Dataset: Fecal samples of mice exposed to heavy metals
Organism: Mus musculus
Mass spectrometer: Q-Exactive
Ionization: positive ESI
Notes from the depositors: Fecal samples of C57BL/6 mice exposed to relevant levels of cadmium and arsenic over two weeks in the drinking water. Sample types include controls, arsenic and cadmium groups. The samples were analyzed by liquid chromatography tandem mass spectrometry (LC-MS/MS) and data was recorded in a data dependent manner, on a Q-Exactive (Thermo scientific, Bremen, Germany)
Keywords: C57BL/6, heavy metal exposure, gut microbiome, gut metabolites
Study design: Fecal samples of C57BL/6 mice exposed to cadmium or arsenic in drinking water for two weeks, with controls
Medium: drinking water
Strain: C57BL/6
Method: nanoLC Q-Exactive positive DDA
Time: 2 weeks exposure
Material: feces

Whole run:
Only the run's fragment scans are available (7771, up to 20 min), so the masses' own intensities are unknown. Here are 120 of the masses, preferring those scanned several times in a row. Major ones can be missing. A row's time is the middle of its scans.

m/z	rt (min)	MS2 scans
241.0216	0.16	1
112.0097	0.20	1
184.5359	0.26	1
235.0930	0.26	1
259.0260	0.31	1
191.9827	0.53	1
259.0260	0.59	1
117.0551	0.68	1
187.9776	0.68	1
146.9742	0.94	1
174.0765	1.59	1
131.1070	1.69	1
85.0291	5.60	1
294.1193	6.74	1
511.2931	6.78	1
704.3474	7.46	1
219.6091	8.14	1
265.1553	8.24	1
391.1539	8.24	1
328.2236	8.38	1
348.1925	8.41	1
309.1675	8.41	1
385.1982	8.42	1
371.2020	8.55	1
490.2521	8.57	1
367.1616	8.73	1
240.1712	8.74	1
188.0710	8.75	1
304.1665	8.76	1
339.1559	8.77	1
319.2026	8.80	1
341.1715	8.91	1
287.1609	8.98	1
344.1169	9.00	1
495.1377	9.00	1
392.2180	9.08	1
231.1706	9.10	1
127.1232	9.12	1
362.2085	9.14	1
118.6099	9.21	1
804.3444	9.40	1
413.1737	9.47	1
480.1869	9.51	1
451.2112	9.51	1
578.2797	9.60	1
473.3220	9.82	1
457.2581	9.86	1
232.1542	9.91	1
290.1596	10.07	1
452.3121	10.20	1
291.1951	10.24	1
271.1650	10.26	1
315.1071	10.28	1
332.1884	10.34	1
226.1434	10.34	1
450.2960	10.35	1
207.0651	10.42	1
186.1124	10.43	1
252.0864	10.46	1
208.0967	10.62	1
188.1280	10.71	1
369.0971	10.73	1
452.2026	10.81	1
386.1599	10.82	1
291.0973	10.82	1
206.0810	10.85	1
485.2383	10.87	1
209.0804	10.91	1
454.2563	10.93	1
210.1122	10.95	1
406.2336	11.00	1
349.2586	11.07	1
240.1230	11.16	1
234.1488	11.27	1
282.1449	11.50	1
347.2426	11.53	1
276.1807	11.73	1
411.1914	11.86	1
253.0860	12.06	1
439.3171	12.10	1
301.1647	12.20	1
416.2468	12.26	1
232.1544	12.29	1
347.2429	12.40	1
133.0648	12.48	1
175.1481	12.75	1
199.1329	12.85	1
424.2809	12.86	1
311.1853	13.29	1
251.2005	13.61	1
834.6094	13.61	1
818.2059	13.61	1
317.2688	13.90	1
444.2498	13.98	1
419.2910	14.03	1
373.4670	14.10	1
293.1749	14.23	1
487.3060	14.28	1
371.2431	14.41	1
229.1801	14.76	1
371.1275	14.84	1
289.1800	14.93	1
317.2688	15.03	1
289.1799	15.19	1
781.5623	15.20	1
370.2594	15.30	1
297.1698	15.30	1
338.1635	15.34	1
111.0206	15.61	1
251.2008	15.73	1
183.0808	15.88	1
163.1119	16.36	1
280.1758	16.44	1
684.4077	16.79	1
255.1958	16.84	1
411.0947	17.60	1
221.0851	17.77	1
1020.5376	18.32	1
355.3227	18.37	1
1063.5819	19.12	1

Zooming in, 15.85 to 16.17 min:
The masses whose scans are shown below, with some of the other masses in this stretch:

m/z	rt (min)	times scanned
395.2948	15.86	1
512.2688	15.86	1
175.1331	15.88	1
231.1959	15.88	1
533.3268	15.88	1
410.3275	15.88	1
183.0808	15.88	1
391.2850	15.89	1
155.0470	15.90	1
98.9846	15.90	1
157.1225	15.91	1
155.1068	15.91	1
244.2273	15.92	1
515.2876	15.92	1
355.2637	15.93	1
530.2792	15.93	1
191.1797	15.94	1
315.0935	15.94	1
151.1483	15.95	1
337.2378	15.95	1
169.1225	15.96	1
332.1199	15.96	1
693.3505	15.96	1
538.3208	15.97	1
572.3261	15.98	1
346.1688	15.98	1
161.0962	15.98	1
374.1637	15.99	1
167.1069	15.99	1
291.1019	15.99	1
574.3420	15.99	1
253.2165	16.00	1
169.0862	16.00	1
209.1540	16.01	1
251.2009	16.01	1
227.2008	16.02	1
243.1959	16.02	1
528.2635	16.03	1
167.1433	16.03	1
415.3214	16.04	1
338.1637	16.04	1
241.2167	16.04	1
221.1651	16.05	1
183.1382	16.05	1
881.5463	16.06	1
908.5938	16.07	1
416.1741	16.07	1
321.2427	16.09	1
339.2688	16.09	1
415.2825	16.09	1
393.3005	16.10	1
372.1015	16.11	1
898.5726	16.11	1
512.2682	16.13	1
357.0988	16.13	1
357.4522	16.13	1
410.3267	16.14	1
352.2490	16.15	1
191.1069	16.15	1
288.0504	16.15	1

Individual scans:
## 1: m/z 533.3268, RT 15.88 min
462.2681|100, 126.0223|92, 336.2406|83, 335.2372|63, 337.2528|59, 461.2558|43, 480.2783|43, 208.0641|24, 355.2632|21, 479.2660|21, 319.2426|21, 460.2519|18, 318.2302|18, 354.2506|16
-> [M+NH4]+ of C26H45NO7S; a weak lead is taurohyocholic acid, CC(CCC(=O)NCCS(=O)(=O)O)C1CCC2C3C(O)C(O)C4CC(O)CCC4(C)C3CCC12C or something close to it.
Fragment ions:
126.0223 C2H8NO3S+
208.0641 C7H14NO4S+
318.2302 C16H32NO5+
336.2406 C16H34NO6+ loss of C10H15NOS
354.2506 C16H36NO7+ loss of C10H13NS
355.2632 C24H35O2+
460.2519 C23H40O7S+•
462.2681 C26H40NO4S+
480.2783 C26H42NO5S+ loss of 2 H2O + NH3

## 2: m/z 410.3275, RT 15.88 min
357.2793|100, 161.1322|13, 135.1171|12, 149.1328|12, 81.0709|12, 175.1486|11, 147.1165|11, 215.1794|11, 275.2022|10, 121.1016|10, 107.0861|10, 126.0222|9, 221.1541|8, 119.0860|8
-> [M+NH4]+ of C24H40O4; probably Deoxycholic acid, CC(CCC(=O)O)C1CCC2C3CCC4CC(O)CCC4(C)C3CC(O)C12C or a near isomer. Class: Steroids and steroid derivatives.
Fragment ions:
81.0709 C6H9+
107.0861 C8H11+
119.0860 C9H11+
121.1016 C9H13+
135.1171 C10H15+
147.1165 C11H15+
149.1328 C11H17+
161.1322 C12H17+
175.1486 C13H19+
215.1794 C16H23+
221.1541 C14H21O2+ loss of C10H23NO2
357.2793 C24H37O2+ loss of 2 H2O + NH3
Possible structures for C24H40O4 [M+NH4]+ (probability):
Deoxycholic acid, CC(CCC(=O)O)C1CCC2C3CCC4CC(O)CCC4(C)C3CC(O)C12C 0.40
Hyodeoxycholic acid, CC(CCC(=O)O)C1CCC2C3CC(O)C4CC(O)CCC4(C)C3CCC12C 0.08
ChenoDeoxyCholic acid, CC(CCC(=O)O)C1CCC2C3C(O)CC4CC(O)CCC4(C)C3CCC12C 0.08
CC(CCC(=O)O)C1CCC2C3CCC4CC(O)CCC4(C)C3C(O)CC12C 0.04
11beta,12beta-Dihydroxy-5beta-cholan-24-oic Acid, CC(CCC(=O)O)C1CCC2C3CCC4CCCCC4(C)C3C(O)C(O)C12C 0.04
not listed 0.36

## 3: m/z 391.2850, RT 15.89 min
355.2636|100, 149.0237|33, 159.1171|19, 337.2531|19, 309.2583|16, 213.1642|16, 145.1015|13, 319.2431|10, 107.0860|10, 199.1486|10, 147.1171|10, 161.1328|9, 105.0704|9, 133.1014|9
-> Likely formula C24H38O4 ([M+H]+, ion C24H39O4+).
Fragment ions:
105.0704 C8H9+
107.0860 C8H11+
133.1014 C10H13+
145.1015 C11H13+
147.1171 C11H15+
149.0237 C8H5O3+
159.1171 C12H15+
161.1328 C12H17+
199.1486 C15H19+ loss of C9H20O4
213.1642 C16H21+ loss of C8H18O4
309.2583 C23H33+
319.2431 C24H31+
337.2531 C24H33O+ loss of 3 H2O
355.2636 C24H35O2+ loss of 2 H2O
Possible structures for C24H38O4 [M+H]+ (probability):
CC(CCC(=O)O)C1CCC2C3CC(=O)C4CC(O)CCC4(C)C3CCC12C 0.09
3beta,7beta-Dihydroxychol-5-en-24-oic Acid, CC(CCC(=O)O)C1CCC2C3C(O)C=C4CC(O)CCC4(C)C3CCC12C 0.05
not listed 0.86

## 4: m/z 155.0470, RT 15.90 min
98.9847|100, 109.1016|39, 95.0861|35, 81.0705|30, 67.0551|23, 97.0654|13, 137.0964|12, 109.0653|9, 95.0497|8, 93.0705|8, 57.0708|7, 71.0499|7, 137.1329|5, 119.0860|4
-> Neutral losses: C4H8 to 98.9847. Low-mass fragments fit 71.0499 C4H7O+, 67.0551 C5H7+, 57.0708 C4H9+.

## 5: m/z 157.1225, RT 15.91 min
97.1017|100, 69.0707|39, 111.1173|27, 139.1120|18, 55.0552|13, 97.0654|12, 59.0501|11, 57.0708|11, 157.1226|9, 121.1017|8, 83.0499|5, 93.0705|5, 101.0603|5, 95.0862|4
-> The ion is C9H17O2+.
Fragment ions:
55.0552 C4H7+ loss of C5H10O2
57.0708 C4H9+ loss of C5H8O2
59.0501 C3H7O+ loss of C6H10O
69.0707 C5H9+ loss of C4H8O2
83.0499 C5H7O+ loss of C4H10O
93.0705 C7H9+
95.0862 C7H11+ loss of C2H6O2
97.0654 C6H9O+ loss of C3H8O
97.1017 C7H13+ loss of C2H4O2
101.0603 C5H9O2+ loss of C4H8
111.1173 C8H15+ loss of CH2O2
121.1017 C9H13+ loss of 2 H2O
139.1120 C9H15O+ loss of H2O
157.1226 C9H17O2+ precursor

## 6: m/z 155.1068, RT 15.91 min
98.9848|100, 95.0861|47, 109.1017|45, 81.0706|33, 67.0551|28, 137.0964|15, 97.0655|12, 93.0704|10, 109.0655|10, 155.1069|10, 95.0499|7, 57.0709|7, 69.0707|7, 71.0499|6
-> Likely formula C9H14O2 ([M+H]+, ion C9H15O2+).
Fragment ions:
57.0709 C4H9+ loss of C5H6O2
67.0551 C5H7+ loss of C4H8O2
69.0707 C5H9+ loss of C4H6O2
71.0499 C4H7O+ loss of C5H8O
81.0706 C6H9+ loss of C3H6O2
93.0704 C7H9+ loss of C2H6O2
95.0499 C6H7O+ loss of C3H8O
95.0861 C7H11+ loss of C2H4O2
97.0655 C6H9O+ loss of C3H6O
109.0655 C7H9O+ loss of C2H6O
109.1017 C8H13+ loss of CH2O2
137.0964 C9H13O+ loss of H2O
155.1069 C9H15O2+ precursor

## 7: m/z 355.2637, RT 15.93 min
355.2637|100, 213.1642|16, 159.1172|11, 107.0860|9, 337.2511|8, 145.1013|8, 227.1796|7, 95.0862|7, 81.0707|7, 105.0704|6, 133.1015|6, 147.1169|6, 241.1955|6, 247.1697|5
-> The ion is C24H35O2+. May be an in-source fragment.
Fragment ions:
81.0707 C6H9+
95.0862 C7H11+
105.0704 C8H9+
107.0860 C8H11+
133.1015 C10H13+
145.1013 C11H13+
147.1169 C11H15+
159.1172 C12H15+ loss of C12H20O2
213.1642 C16H21+ loss of C8H14O2
227.1796 C17H23+ loss of C7H12O2
241.1955 C18H25+ loss of C6H10O2
247.1697 C16H23O2+ loss of C8H12
355.2637 C24H35O2+ precursor

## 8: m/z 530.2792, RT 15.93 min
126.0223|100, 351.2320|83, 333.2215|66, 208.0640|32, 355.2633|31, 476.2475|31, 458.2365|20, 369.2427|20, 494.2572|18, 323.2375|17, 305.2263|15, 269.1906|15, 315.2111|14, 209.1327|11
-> Likely formula C26H43NO8S ([M+H]+, ion C26H44NO8S+).
Fragment ions:
126.0223 C2H8NO3S+
208.0640 C7H14NO4S+
209.1327 C16H17+
269.1906 C19H25O+
305.2263 C23H29+
315.2111 C24H27+
323.2375 C23H31O+
333.2215 C24H29O+
351.2320 C24H31O2+
355.2633 C24H35O2+
369.2427 C24H33O3+
458.2365 C26H36NO4S+
476.2475 C26H38NO5S+ loss of 3 H2O
494.2572 C26H40NO6S+ loss of 2 H2O
Possible structures for C26H43NO8S [M+H]+ (probability):
CC(C=CC(=O)NCCS(=O)(=O)O)C1CCC2C3C(O)C(O)C4CC(O)CCC4(C)C3CC(O)C12C 0.27
CC(C=CC(=O)NCCS(=O)(=O)O)C1CCC2C3C(O)C(O)C4CC(O)C(O)CC4(C)C3CCC12C (in silico) 0.03
not listed 0.70

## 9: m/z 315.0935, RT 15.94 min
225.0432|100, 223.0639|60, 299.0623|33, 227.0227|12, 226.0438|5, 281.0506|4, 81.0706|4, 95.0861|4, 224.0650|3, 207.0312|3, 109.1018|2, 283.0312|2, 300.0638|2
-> Likely siloxane background ion.

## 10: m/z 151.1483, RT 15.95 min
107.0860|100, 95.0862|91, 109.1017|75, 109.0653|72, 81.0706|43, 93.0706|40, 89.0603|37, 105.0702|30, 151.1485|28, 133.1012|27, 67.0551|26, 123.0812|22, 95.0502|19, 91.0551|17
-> The ion is C11H19+.
Fragment ions:
67.0551 C5H7+ loss of C6H12
81.0706 C6H9+ loss of C5H10
93.0706 C7H9+ loss of C4H10
95.0862 C7H11+ loss of C4H8
107.0860 C8H11+ loss of C3H8
109.1017 C8H13+ loss of C3H6
151.1485 C11H19+ precursor

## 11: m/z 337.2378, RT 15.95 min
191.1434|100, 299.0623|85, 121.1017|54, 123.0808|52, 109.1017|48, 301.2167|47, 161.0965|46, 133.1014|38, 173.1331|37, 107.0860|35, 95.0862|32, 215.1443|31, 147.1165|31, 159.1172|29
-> Likely formula C20H32O4 ([M+H]+, ion C20H33O4+).
Fragment ions:
95.0862 C7H11+
107.0860 C8H11+
109.1017 C8H13+
121.1017 C9H13+
123.0808 C8H11O+
133.1014 C10H13+
147.1165 C11H15+ loss of C9H18O4
159.1172 C12H15+ loss of C8H18O4
161.0965 C11H13O+ loss of C9H20O3
173.1331 C13H17+ loss of C7H16O4
191.1434 C13H19O+ loss of C7H14O3
301.2167 C20H29O2+ loss of 2 H2O

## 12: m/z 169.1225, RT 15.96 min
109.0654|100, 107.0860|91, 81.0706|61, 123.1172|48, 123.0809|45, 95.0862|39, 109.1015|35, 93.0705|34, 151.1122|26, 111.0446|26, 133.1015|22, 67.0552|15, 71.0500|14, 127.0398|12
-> The ion is C10H17O2+.
Fragment ions:
67.0552 C5H7+ loss of C5H10O2
71.0500 C4H7O+ loss of C6H10O
81.0706 C6H9+ loss of C4H8O2
93.0705 C7H9+ loss of C3H8O2
95.0862 C7H11+ loss of C3H6O2
107.0860 C8H11+ loss of C2H6O2
109.0654 C7H9O+ loss of C3H8O
109.1015 C8H13+ loss of C2H4O2
111.0446 C6H7O2+ loss of C4H10
123.0809 C8H11O+ loss of C2H6O
123.1172 C9H15+ loss of CH2O2
133.1015 C10H13+ loss of 2 H2O
151.1122 C10H15O+ loss of H2O

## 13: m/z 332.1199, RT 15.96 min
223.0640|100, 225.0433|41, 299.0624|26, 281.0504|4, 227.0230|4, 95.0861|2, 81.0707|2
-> Likely siloxane background ion.

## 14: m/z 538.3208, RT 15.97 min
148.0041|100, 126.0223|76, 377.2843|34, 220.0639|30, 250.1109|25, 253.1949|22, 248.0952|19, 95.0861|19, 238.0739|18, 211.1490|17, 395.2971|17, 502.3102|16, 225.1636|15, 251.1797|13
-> Best ion formula, uncertain: C29H48NO6S+.
Fragment ions:
95.0861 C7H11+
126.0223 C2H8NO3S+
211.1490 C16H19+
220.0639 C8H14NO4S+
225.1636 C17H21+
248.0952 C10H18NO4S+
250.1109 C10H20NO4S+
251.1797 C19H23+
253.1949 C19H25+
377.2843 C27H37O+

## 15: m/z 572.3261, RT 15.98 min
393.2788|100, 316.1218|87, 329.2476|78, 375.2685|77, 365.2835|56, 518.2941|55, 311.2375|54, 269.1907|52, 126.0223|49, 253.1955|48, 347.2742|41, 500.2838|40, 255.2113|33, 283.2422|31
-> Likely formula C29H49NO8S ([M+H]+, ion C29H50NO8S+).
Fragment ions:
126.0223 C2H8NO3S+
253.1955 C19H25+
255.2113 C19H27+
269.1907 C19H25O+
283.2422 C21H31+
311.2375 C22H31O+
316.1218 C14H22NO5S+
329.2476 C22H33O2+
347.2742 C26H35+
365.2835 C26H37O+
375.2685 C27H35O+
393.2788 C27H37O2+
500.2838 C29H42NO4S+
518.2941 C29H44NO5S+ loss of 3 H2O

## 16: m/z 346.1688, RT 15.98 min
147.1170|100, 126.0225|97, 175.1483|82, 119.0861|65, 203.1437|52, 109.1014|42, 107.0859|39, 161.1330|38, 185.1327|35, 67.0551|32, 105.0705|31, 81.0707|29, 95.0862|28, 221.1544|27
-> A weak lead: FA 14:3;O amide of taurine, C16H27NO5S, [M+H]+.
Fragment ions:
67.0551 C5H7+
81.0707 C6H9+
95.0862 C7H11+
105.0705 C8H9+
107.0859 C8H11+
109.1014 C8H13+
119.0861 C9H11+
126.0225 C2H8NO3S+
147.1170 C11H15+ loss of C5H13NO5S
161.1330 C12H17+ loss of C4H11NO5S
175.1483 C13H19+ loss of C3H9NO5S
185.1327 C14H17+
203.1437 C14H19O+
221.1544 C14H21O2+ loss of C2H7NO3S

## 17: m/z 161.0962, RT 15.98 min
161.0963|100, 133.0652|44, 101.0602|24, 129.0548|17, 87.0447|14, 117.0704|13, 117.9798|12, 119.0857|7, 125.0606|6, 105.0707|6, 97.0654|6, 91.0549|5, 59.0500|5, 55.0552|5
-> The ion is C11H13O+.
Fragment ions:
55.0552 C4H7+ loss of C7H6O
59.0500 C3H7O+ loss of C8H6
91.0549 C7H7+ loss of C4H6O
97.0654 C6H9O+ loss of C5H4
105.0707 C8H9+ loss of C3H4O
117.0704 C9H9+ loss of C2H4O
119.0857 C9H11+ loss of C2H2O
133.0652 C9H9O+ loss of C2H4
161.0963 C11H13O+ precursor
Possible structures for C11H14O2 [M+H-H2O]+ (probability):
3-(4-ethylphenyl)propanoic Acid, CCc1ccc(CCC(=O)O)cc1 0.11
Ethyl 3-phenylpropionate, CCOC(=O)CCc1ccccc1 0.04
not listed 0.85

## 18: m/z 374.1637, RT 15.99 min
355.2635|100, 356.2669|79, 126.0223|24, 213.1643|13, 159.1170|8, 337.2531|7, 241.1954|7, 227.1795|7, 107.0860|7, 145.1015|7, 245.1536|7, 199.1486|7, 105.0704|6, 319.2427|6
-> Low-mass fragments fit 159.1170 C12H15+, 145.1015 C11H13+, 107.0860 C8H11+, 105.0704 C8H9+.

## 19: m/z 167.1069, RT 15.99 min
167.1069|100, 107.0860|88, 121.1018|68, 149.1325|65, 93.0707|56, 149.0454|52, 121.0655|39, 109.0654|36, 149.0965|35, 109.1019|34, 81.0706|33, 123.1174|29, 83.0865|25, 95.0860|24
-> The ion is C10H15O2+.
Fragment ions:
81.0706 C6H9+ loss of C4H6O2
83.0865 C6H11+ loss of C4H4O2
93.0707 C7H9+ loss of C3H6O2
95.0860 C7H11+ loss of C3H4O2
107.0860 C8H11+ loss of C2H4O2
109.0654 C7H9O+ loss of C3H6O
109.1019 C8H13+ loss of C2H2O2
121.0655 C8H9O+ loss of C2H6O
121.1018 C9H13+ loss of CH2O2
123.1174 C9H15+ loss of CO2
149.0965 C10H13O+ loss of H2O
167.1069 C10H15O2+ precursor

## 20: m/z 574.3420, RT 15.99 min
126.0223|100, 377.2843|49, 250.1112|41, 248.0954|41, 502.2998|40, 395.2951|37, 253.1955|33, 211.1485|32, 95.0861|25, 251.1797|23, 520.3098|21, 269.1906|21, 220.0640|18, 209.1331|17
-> [M+H]+ of C29H51NO8S; probably CC(CCC(O)C(C)C(=O)NCCS(=O)(=O)O)C1CCC2C3C(O)CC4CC(O)CCC4(C)C3CC(O)C12C or a near isomer.
Fragment ions:
95.0861 C7H11+
126.0223 C2H8NO3S+
209.1331 C16H17+
211.1485 C16H19+
220.0640 C8H14NO4S+
248.0954 C10H18NO4S+
250.1112 C10H20NO4S+
251.1797 C19H23+
253.1955 C19H25+
269.1906 C19H25O+
377.2843 C27H37O+
395.2951 C27H39O2+
502.2998 C29H44NO4S+
520.3098 C29H46NO5S+ loss of 3 H2O

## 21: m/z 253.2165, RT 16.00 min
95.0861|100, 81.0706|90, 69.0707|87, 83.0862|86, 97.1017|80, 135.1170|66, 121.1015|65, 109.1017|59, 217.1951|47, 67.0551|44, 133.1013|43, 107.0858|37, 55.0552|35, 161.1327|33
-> The ion is C16H29O2+.
Fragment ions:
55.0552 C4H7+ loss of C12H22O2
67.0551 C5H7+ loss of C11H22O2
69.0707 C5H9+ loss of C11H20O2
81.0706 C6H9+ loss of C10H20O2
83.0862 C6H11+ loss of C10H18O2
95.0861 C7H11+ loss of C9H18O2
97.1017 C7H13+ loss of C9H16O2
107.0858 C8H11+ loss of C8H18O2
109.1017 C8H13+ loss of C8H16O2
121.1015 C9H13+ loss of C7H16O2
133.1013 C10H13+
135.1170 C10H15+ loss of C6H14O2
217.1951 C16H25+ loss of 2 H2O

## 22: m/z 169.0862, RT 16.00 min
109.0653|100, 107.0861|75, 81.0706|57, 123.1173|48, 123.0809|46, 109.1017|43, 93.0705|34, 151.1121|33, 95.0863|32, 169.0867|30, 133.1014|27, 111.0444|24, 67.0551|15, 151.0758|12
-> Likely formula C9H12O3 ([M+H]+, ion C9H13O3+).
Fragment ions:
67.0551 C5H7+ loss of C4H6O3
81.0706 C6H9+ loss of C3H4O3
93.0705 C7H9+ loss of C2H4O3
95.0863 C7H11+ loss of C2H2O3
107.0861 C8H11+ loss of CH2O3
109.0653 C7H9O+ loss of C2H4O2
111.0444 C6H7O2+ loss of C3H6O
123.0809 C8H11O+ loss of CH2O2
151.0758 C9H11O2+ loss of H2O
169.0867 C9H13O3+ precursor

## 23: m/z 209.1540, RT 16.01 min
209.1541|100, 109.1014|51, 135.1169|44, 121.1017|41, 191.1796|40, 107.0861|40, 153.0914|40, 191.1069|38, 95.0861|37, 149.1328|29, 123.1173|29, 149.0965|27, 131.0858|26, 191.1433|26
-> The ion is C13H21O2+.
Fragment ions:
95.0861 C7H11+ loss of C6H10O2
107.0861 C8H11+ loss of C5H10O2
109.1014 C8H13+ loss of C5H8O2
121.1017 C9H13+ loss of C4H8O2
123.1173 C9H15+ loss of C4H6O2
131.0858 C10H11+
135.1169 C10H15+ loss of C3H6O2
149.0965 C10H13O+ loss of C3H8O
149.1328 C11H17+ loss of C2H4O2
153.0914 C9H13O2+ loss of C4H8
191.1433 C13H19O+ loss of H2O
209.1541 C13H21O2+ precursor

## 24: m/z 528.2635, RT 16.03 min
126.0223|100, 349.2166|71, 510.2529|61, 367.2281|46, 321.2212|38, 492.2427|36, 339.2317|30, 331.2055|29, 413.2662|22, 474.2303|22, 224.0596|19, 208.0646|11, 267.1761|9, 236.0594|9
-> Likely formula C26H41NO8S ([M+H]+, ion C26H42NO8S+). Class: Steroids and steroid derivatives.
Fragment ions:
126.0223 C2H8NO3S+
208.0646 C7H14NO4S+
224.0596 C7H14NO5S+
236.0594 C8H14NO5S+
267.1761 C19H23O+
321.2212 C23H29O+
331.2055 C24H27O+
339.2317 C23H31O2+
349.2166 C24H29O2+
367.2281 C24H31O3+
492.2427 C26H38NO6S+ loss of 2 H2O
510.2529 C26H40NO7S+ loss of H2O

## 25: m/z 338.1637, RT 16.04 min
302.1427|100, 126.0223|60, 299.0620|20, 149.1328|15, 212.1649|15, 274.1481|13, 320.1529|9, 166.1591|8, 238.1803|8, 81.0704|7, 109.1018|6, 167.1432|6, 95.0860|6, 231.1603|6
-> Likely formula C14H27NO6S ([M+H]+, ion C14H28NO6S+).
Fragment ions:
81.0704 C6H9+
95.0860 C7H11+
109.1018 C8H13+
126.0223 C2H8NO3S+
149.1328 C11H17+
166.1591 C11H20N+ loss of C3H8O6S
167.1432 C11H19O+ loss of C3H9NO5S
212.1649 C12H22NO2+ loss of C2H6O4S
231.1603 C12H23O4+ loss of C2H5NO2S
238.1803 C14H24NO2+
274.1481 C13H24NO3S+ loss of CH2O2 + H2O
302.1427 C14H24NO4S+ loss of 2 H2O
320.1529 C14H26NO5S+ loss of H2O
Possible structures for C14H27NO6S [M+H]+ (probability):
O=C(O)CCCCCCCCCCC(=O)NCCS(=O)(=O)O (in silico) 0.18
not listed 0.82

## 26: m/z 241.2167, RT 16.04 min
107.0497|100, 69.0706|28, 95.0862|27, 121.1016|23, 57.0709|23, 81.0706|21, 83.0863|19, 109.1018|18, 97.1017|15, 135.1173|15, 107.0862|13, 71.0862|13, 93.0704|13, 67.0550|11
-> Likely formula C15H28O2 ([M+H]+, ion C15H29O2+).
Fragment ions:
57.0709 C4H9+ loss of C11H20O2
67.0550 C5H7+ loss of C10H22O2
69.0706 C5H9+ loss of C10H20O2
71.0862 C5H11+ loss of C10H18O2
81.0706 C6H9+ loss of C9H20O2
83.0863 C6H11+ loss of C9H18O2
93.0704 C7H9+
95.0862 C7H11+ loss of C8H18O2
97.1017 C7H13+ loss of C8H16O2
107.0862 C8H11+
109.1018 C8H13+ loss of C7H16O2
121.1016 C9H13+

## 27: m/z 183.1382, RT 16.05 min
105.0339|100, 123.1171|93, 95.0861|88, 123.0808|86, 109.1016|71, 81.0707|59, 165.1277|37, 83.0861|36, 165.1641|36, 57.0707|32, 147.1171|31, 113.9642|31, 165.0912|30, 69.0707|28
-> Likely formula C11H18O2 ([M+H]+, ion C11H19O2+).
Fragment ions:
57.0707 C4H9+ loss of C7H10O2
69.0707 C5H9+ loss of C6H10O2
81.0707 C6H9+ loss of C5H10O2
83.0861 C6H11+ loss of C5H8O2
95.0861 C7H11+ loss of C4H8O2
109.1016 C8H13+ loss of C3H6O2
123.0808 C8H11O+ loss of C3H8O
123.1171 C9H15+ loss of C2H4O2
147.1171 C11H15+ loss of 2 H2O
165.1277 C11H17O+ loss of H2O

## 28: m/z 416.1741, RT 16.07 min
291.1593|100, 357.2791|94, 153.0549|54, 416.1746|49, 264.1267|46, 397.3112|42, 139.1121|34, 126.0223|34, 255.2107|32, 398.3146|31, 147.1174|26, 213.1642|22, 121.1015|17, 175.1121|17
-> Low-mass fragments fit 147.1174 C11H15+, 121.1015 C9H13+.

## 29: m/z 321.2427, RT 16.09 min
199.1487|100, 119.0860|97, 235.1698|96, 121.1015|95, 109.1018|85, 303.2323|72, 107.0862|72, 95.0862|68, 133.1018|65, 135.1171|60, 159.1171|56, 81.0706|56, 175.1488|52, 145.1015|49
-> The ion is C20H33O3+.
Fragment ions:
81.0706 C6H9+
95.0862 C7H11+
107.0862 C8H11+
109.1018 C8H13+
119.0860 C9H11+
121.1015 C9H13+
133.1018 C10H13+ loss of C10H20O3
135.1171 C10H15+ loss of C10H18O3
145.1015 C11H13+ loss of C9H20O3
159.1171 C12H15+ loss of C8H18O3
175.1488 C13H19+ loss of C7H14O3
235.1698 C15H23O2+ loss of C5H10O
303.2323 C20H31O2+ loss of H2O

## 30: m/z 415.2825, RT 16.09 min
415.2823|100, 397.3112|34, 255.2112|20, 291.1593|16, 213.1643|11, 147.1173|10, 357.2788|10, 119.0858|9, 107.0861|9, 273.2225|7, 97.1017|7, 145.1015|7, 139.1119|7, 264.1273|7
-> The ion is C24H40NaO4+.
Fragment ions:
97.1017 C7H13+
107.0861 C8H11+
119.0858 C9H11+
139.1119 C9H15O+
145.1015 C11H13+
147.1173 C11H15+
213.1643 C16H21+
255.2112 C19H27+
273.2225 C19H29O+ loss of C5H11NaO3
415.2823 C24H40NaO4+ precursor

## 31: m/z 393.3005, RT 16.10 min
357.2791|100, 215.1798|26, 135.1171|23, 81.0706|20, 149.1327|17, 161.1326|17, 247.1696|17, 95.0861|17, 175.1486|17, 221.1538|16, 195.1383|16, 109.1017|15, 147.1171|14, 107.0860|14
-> [M+H]+ of C24H40O4; probably Deoxycholic acid, CC(CCC(=O)O)C1CCC2C3CCC4CC(O)CCC4(C)C3CC(O)C12C or a near isomer. Class: Steroids and steroid derivatives.
Fragment ions:
81.0706 C6H9+
95.0861 C7H11+
107.0860 C8H11+
109.1017 C8H13+
135.1171 C10H15+
147.1171 C11H15+
149.1327 C11H17+
161.1326 C12H17+
175.1486 C13H19+
195.1383 C12H19O2+ loss of C12H22O2
215.1798 C16H23+ loss of C8H18O4
221.1538 C14H21O2+ loss of C10H20O2
247.1696 C16H23O2+ loss of C8H18O2
357.2791 C24H37O2+ loss of 2 H2O
Possible structures for C24H40O4 [M+H]+ (probability):
Deoxycholic acid, CC(CCC(=O)O)C1CCC2C3CCC4CC(O)CCC4(C)C3CC(O)C12C 0.38
Hyodeoxycholic acid, CC(CCC(=O)O)C1CCC2C3CC(O)C4CC(O)CCC4(C)C3CCC12C 0.11
ChenoDeoxyCholic acid, CC(CCC(=O)O)C1CCC2C3C(O)CC4CC(O)CCC4(C)C3CCC12C 0.11
CC(CCC(=O)O)C1CCC2C3CCC4CC(O)CCC4(C)C3C(O)CC12C 0.04
not listed 0.36

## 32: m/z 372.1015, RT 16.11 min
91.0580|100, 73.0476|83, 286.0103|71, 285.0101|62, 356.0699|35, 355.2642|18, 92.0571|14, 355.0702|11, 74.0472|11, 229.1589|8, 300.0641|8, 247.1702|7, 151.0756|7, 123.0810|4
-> Likely metal adduct ion. A better scan would help confirm this.

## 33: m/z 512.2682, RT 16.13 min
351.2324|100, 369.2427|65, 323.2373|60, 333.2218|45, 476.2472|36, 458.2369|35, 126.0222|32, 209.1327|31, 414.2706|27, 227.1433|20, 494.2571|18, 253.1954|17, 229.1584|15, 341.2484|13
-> Best ion formula, uncertain: C26H42NO7S+. Class: Steroids and steroid derivatives.
Fragment ions:
126.0222 C2H8NO3S+
209.1327 C16H17+
227.1433 C16H19O+
229.1584 C16H21O+
253.1954 C19H25+
323.2373 C23H31O+
333.2218 C24H29O+
341.2484 C23H33O2+ loss of C3H9NO5S
351.2324 C24H31O2+
369.2427 C24H33O3+
414.2706 C22H40NO4S+ loss of C4H2O3
458.2369 C26H36NO4S+ loss of 3 H2O
476.2472 C26H38NO5S+ loss of 2 H2O
494.2571 C26H40NO6S+ loss of H2O

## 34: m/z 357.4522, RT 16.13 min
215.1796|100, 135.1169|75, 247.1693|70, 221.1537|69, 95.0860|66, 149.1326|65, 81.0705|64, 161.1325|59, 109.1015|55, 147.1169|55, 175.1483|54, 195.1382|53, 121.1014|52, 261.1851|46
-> Low-mass fragments fit 149.1326 C11H17+, 147.1169 C11H15+, 135.1169 C10H15+, 121.1014 C9H13+, 109.1015 C8H13+, 95.0860 C7H11+, 81.0705 C6H9+.

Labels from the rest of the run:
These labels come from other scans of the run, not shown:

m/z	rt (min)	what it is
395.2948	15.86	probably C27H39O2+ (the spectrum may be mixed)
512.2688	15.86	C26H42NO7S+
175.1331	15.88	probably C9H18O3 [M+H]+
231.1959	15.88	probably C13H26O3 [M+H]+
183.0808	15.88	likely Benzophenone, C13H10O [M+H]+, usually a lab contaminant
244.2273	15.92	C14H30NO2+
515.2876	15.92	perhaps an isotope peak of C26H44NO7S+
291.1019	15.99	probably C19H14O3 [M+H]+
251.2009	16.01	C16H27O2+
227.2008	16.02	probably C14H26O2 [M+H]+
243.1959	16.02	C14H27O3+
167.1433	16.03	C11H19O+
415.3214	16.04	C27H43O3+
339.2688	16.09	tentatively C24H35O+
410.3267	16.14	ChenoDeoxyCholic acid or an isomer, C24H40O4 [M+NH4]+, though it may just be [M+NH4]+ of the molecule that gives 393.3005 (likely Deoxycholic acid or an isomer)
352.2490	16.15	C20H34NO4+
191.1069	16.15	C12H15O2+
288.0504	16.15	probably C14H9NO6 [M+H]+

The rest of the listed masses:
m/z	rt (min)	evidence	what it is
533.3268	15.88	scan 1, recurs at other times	tentatively taurohyocholic acid or an isomer, C26H45NO7S [M+NH4]+ (perhaps background, or a peak's tail)
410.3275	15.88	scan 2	likely Deoxycholic acid or an isomer, C24H40O4 [M+NH4]+
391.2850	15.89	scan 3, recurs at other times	probably C24H38O4 [M+H]+ (perhaps background, or a peak's tail)
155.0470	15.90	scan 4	unassigned
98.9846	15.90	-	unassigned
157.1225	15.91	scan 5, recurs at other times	C9H17O2+ (perhaps background, or a peak's tail)
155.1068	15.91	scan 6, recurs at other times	probably C9H14O2 [M+H]+ (perhaps background, or a peak's tail)
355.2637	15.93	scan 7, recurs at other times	C24H35O2+ (perhaps background, or a peak's tail)
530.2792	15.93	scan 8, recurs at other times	probably C26H43NO8S [M+H]+ (perhaps background, or a peak's tail)
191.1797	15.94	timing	probably [M+H-2H2O]+ of the molecule that gives 227.2008 (C14H26O2)
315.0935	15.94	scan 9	probably a siloxane background ion
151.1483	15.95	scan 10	C11H19+
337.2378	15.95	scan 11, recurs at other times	probably C20H32O4 [M+H]+ (perhaps background, or a peak's tail)
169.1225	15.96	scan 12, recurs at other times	C10H17O2+ (perhaps background, or a peak's tail)
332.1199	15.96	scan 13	probably a siloxane background ion
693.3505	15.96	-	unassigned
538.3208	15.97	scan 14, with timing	probably [M+H-2H2O]+ of the molecule that gives 574.3420 (C29H51NO8S)
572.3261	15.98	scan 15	probably C29H49NO8S [M+H]+
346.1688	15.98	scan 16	tentatively FA 14:3;O amide of taurine, C16H27NO5S [M+H]+
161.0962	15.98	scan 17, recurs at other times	C11H13O+ (perhaps background, or a peak's tail)
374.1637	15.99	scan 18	unassigned
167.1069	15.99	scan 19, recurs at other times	C10H15O2+ (perhaps background, or a peak's tail)
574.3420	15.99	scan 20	likely CC(CCC(O)C(C)C(=O)NCCS(=O)(=O)O)C1CCC2C3C(O)CC4CC(O)CCC4(C)C3CC(O)C12C or an isomer, C29H51NO8S [M+H]+
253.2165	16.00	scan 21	C16H29O2+
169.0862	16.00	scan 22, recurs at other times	probably C9H12O3 [M+H]+ (perhaps background, or a peak's tail)
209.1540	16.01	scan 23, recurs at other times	C13H21O2+ (perhaps background, or a peak's tail)
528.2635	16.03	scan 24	probably C26H41NO8S [M+H]+
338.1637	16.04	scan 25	probably C14H27NO6S [M+H]+
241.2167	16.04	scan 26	probably C15H28O2 [M+H]+
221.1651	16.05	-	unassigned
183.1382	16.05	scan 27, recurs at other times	probably C11H18O2 [M+H]+ (perhaps background, or a peak's tail)
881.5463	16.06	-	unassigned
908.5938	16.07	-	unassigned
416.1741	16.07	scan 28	unassigned
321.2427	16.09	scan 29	C20H33O3+
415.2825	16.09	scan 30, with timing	probably [M+Na]+ of the molecule that gives 393.3005 (likely Deoxycholic acid or an isomer)
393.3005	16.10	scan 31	likely Deoxycholic acid or an isomer, C24H40O4 [M+H]+
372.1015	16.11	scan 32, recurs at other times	probably a metal adduct ion (perhaps background, or a peak's tail)
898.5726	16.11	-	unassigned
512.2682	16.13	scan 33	tentatively C26H42NO7S+
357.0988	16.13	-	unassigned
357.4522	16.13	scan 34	unassigned

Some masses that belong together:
- At 15.99 min, 2 masses probably come from one molecule, likely CC(CCC(O)C(C)C(=O)NCCS(=O)(=O)O)C1CCC2C3C(O)CC4CC(O)CCC4(C)C3CC(O)C12C or an isomer (C29H51NO8S): 574.3420 [M+H]+ and 538.3208 [M+H-2H2O]+.
- At 16.02 min, 2 masses probably come from one molecule, C14H26O2: 227.2008 [M+H]+ and 191.1797 [M+H-2H2O]+.
- At 16.10 min, 2 masses probably come from one molecule, likely Deoxycholic acid or an isomer (C24H40O4): 393.3005 [M+H]+ and 415.2825 [M+Na]+.